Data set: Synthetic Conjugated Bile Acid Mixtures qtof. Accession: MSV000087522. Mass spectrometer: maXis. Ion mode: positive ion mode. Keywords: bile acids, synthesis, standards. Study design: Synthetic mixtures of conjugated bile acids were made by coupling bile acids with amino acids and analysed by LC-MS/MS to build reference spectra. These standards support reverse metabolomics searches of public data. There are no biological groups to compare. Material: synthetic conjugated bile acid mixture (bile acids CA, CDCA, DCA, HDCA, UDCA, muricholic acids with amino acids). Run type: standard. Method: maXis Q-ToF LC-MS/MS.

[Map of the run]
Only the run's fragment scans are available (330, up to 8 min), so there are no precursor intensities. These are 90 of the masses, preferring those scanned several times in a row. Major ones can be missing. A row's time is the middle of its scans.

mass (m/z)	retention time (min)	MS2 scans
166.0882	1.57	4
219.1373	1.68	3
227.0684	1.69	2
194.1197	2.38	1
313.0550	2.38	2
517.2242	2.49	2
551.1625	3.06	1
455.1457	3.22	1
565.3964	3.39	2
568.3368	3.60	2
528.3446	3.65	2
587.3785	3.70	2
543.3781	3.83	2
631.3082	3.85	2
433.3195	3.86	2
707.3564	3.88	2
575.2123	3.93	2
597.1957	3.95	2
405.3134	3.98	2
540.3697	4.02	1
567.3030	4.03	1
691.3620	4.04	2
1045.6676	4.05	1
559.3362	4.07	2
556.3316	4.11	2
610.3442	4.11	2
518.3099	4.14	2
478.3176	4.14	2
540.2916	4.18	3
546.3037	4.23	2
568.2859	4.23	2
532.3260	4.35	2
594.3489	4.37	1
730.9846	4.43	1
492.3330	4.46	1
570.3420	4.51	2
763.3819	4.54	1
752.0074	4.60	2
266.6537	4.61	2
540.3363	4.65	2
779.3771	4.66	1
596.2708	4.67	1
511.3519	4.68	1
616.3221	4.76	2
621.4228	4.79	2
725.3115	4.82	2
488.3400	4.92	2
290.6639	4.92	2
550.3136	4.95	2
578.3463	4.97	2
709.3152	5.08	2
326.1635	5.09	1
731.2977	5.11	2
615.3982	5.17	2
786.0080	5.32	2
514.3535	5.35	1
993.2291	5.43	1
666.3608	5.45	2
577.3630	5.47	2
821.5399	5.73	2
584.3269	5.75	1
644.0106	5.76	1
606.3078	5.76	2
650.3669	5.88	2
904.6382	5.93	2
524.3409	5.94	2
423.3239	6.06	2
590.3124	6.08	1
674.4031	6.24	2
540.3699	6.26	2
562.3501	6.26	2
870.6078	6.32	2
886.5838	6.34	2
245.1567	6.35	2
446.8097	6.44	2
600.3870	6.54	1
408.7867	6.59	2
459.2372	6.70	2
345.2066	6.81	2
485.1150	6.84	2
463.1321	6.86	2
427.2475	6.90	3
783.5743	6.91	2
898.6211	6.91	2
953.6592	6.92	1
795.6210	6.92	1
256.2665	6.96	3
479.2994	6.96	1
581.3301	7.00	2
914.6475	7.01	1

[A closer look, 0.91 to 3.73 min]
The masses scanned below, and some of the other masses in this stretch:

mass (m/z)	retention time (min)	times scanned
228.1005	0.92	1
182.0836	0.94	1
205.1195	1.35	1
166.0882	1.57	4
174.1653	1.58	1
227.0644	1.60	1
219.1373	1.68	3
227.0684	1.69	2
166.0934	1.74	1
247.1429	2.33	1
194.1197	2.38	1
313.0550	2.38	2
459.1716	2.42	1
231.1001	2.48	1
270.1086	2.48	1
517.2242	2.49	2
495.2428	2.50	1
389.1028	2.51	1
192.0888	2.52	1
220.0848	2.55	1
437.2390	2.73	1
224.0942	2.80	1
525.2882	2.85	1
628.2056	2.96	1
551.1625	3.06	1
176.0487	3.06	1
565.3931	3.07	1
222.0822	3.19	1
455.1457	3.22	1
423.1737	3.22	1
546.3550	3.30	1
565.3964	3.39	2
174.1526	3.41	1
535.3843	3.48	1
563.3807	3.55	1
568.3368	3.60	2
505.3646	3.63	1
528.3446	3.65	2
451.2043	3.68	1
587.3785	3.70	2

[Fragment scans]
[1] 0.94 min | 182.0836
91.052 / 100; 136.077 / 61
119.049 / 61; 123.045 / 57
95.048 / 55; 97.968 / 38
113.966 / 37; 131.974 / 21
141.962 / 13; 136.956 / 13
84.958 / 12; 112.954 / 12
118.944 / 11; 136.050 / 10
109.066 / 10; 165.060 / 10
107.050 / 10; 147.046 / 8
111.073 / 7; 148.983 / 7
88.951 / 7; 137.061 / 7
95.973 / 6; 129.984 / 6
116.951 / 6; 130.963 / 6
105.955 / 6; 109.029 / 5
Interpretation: Fragments with one fitting formula: 123.045 C7H7O2+, 109.029 C6H5O2+, 107.050 C7H7O+.

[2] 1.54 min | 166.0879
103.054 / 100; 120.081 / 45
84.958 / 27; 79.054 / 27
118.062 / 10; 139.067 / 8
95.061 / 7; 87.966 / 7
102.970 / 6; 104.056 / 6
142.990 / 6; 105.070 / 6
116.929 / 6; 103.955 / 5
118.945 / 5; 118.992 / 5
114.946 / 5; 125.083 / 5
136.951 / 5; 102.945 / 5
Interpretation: Fragments with one fitting formula: 120.081 C8H10N+, 105.070 C8H9+, 79.054 C6H7+. Commonly read as 120.081 (phenylalanine immonium), though other structures fit.

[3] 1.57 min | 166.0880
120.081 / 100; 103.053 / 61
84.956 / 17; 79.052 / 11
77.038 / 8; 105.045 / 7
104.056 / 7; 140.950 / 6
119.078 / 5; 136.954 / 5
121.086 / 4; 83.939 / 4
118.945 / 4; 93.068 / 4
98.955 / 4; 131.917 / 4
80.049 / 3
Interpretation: Fragments with one fitting formula: 120.081 C8H10N+. Commonly read as 120.081 (phenylalanine immonium), though other structures fit.

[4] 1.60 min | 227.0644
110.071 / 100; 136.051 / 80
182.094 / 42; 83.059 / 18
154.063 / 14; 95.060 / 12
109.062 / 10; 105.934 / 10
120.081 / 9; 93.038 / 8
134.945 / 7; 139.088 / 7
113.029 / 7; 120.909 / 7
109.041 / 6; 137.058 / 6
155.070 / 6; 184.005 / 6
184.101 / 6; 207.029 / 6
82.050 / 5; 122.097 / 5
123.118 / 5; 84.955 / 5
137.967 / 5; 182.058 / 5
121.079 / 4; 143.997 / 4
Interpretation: No annotation.

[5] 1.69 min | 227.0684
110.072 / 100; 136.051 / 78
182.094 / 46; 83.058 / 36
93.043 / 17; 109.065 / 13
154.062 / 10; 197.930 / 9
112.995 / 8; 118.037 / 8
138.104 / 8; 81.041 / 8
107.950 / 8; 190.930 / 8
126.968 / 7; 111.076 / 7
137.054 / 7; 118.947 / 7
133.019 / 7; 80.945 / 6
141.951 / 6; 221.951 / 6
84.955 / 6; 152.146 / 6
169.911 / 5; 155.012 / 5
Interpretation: Fragments with one fitting formula: 110.072 C5H8N3+. Commonly read as 110.072 (histidine immonium), though other structures fit.

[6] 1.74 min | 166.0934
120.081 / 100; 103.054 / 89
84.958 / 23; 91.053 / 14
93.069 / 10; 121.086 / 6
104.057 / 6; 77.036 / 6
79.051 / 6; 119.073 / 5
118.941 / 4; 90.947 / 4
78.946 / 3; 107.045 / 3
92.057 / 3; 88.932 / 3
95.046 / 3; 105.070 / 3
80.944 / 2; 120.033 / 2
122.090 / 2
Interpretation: Unknown.

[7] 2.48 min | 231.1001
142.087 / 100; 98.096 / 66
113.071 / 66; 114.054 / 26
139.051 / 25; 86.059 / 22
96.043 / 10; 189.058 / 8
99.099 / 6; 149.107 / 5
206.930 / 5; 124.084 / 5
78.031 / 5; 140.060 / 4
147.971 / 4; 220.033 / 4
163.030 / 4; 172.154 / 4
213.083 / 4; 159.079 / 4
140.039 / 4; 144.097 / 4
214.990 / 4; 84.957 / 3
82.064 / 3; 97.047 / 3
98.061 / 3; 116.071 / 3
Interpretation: Fragments with one fitting formula: 149.107 C9H13N2+, 142.087 C7H12NO2+, 139.051 C6H7N2O2+, 113.071 C5H9N2O+.

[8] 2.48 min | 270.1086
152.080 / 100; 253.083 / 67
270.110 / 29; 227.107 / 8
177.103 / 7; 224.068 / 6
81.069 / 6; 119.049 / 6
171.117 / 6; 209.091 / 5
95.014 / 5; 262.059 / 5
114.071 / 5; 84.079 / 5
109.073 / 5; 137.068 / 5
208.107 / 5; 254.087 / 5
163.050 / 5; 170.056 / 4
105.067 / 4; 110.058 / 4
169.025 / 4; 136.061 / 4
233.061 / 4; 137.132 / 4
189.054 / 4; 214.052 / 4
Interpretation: Formula only (level 4): ion C11H16N3O5+; adduct uncertain.
Assigned peaks:
95.014: C5H3O2+
119.049: C8H7O+
136.061: C4H10NO4+
169.025: C6H5N2O4+
170.056: C6H8N3O3+
177.103: C10H13N2O+
224.068: C9H10N3O4+
253.083: C11H13N2O5+
270.110: precursor

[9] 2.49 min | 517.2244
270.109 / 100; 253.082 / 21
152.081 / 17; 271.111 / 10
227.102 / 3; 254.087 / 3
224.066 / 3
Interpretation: Tentative composition C18H34N6NaO10+. Likely class: Carboxylic acids and derivatives.
Assigned peaks:
152.081: C5H11N3NaO+
270.109: C11H16N3O5+

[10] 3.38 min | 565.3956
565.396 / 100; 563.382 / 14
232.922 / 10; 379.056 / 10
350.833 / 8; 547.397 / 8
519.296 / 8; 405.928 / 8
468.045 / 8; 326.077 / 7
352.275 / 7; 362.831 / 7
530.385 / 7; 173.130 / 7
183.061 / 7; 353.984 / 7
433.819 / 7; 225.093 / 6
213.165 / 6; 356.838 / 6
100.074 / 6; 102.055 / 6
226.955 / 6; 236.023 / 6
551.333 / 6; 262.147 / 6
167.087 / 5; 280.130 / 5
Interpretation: Composition C30H53N4O6+; not identified further. This scan alone may not settle the call.

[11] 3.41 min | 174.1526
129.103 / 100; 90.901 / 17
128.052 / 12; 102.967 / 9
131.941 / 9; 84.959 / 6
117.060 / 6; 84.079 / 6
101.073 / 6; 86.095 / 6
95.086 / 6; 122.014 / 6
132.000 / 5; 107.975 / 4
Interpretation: Not annotated.

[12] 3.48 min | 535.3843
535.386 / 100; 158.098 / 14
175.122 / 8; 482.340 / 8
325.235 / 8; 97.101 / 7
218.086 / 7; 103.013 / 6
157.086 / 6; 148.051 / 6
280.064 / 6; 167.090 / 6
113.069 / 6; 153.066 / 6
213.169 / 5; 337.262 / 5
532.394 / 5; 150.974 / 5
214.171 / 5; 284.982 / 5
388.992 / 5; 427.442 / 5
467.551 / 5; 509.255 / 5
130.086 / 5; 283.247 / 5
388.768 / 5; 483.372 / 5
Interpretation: Fragments with one fitting formula: 158.098 C11H12N+.

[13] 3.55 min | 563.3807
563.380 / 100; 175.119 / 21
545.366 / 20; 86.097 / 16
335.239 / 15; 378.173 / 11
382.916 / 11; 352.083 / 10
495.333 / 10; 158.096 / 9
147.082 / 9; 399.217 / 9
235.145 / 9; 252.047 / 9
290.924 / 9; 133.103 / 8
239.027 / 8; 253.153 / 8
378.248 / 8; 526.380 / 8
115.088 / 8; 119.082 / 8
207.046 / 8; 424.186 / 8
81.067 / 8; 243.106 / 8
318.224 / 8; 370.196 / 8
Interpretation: Tentative composition C30H51N4O6+.

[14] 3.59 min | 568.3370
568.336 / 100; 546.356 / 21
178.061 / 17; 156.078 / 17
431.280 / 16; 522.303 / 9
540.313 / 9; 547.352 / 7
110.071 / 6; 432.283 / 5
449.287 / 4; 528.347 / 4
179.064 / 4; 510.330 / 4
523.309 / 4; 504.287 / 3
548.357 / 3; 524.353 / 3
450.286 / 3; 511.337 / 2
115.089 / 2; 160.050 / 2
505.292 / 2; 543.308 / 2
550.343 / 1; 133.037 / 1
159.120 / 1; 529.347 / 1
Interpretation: Likely formula C30H47N3O6 ([M+Na]+, ion C30H47N3NaO6+). Likely class: Steroids and steroid derivatives. This ion alone may not settle the call.
Assigned peaks:
110.071: C5H8N3+
133.037: C5H6N2NaO+
156.078: C6H10N3O2+
160.050: C6H7N3NaO+
510.330: C28H45N3NaO4+
528.347: C30H46N3O5+
568.336: precursor

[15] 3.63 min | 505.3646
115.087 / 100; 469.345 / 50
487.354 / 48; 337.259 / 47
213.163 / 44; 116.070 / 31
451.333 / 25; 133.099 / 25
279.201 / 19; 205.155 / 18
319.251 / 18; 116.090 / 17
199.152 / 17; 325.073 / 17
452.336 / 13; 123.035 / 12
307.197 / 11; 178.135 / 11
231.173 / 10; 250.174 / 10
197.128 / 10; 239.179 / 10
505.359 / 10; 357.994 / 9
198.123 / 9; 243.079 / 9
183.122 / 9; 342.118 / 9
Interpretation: Composition C29H49N2O5+; not identified further.

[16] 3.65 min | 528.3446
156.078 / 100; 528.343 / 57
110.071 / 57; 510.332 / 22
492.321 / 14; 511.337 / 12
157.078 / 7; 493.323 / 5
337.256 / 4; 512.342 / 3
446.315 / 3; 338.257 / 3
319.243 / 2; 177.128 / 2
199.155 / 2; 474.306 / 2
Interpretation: Elutes with scan 14, and the two masses fit one molecule, C30H47N3O6, as [M+Na]+ there and [M+H-H2O]+ here. So this ion is probably C30H46N3O5+.
Assigned peaks:
110.071: C5H8N3+
156.078: C6H10N3O2+
510.332: C30H44N3O4+
528.343: precursor

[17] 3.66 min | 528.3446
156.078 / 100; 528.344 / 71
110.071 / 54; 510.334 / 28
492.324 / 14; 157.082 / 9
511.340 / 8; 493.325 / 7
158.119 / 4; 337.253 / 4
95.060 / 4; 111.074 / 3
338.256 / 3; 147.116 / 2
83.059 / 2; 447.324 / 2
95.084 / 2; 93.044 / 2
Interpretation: Elutes with scan 14, and the two masses fit one molecule, C30H47N3O6, as [M+Na]+ there and [M+H-H2O]+ here. The ion is then C30H46N3O5+.
Assigned peaks:
110.071: C5H8N3+
156.078: C6H10N3O2+
158.119: C8H16NO2+
492.324: C30H42N3O3+
510.334: C30H44N3O4+
528.344: precursor

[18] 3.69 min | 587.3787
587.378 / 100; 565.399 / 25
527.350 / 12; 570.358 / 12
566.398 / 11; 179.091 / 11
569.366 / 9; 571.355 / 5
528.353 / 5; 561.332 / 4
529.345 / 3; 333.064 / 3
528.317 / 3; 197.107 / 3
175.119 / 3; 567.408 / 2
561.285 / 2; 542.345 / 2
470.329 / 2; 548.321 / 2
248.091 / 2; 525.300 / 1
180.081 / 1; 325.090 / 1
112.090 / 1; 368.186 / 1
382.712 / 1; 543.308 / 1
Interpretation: Likely formula C30H52N4O6 ([M+Na]+, ion C30H52N4NaO6+).

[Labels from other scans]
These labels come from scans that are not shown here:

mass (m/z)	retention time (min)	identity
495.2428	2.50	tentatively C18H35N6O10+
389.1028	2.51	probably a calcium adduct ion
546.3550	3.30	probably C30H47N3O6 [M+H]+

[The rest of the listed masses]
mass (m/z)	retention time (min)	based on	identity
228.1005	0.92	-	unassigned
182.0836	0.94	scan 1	unassigned
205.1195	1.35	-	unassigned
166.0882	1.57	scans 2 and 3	unassigned
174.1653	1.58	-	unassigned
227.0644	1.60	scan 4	unassigned
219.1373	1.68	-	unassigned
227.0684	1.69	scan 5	unassigned
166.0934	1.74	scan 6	unassigned
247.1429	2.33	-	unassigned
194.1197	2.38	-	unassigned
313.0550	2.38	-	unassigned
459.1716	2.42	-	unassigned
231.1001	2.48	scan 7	unassigned
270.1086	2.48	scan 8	C11H16N3O5+
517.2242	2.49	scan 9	tentatively C18H34N6NaO10+
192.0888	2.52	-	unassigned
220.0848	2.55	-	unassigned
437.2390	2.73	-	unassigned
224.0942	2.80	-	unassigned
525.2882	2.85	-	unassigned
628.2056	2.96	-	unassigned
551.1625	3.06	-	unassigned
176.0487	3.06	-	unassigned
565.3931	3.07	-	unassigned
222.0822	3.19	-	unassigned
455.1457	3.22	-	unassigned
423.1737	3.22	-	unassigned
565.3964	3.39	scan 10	probably C30H53N4O6+
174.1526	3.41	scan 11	unassigned
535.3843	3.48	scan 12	unassigned
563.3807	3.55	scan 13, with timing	probably [M+NH4]+ of the molecule that gives 568.3368 (C30H47N3O6)
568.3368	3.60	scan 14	probably C30H47N3O6 [M+Na]+
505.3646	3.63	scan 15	probably C29H49N2O5+
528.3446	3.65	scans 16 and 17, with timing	probably [M+H-H2O]+ of the molecule that gives 568.3368 (C30H47N3O6)
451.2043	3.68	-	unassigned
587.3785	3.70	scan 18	probably C30H52N4O6 [M+Na]+

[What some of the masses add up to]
- At 3.60 min, 3 masses probably come from one molecule, C30H47N3O6: 568.3368 [M+Na]+, 563.3807 [M+NH4]+ and 528.3446 [M+H-H2O]+.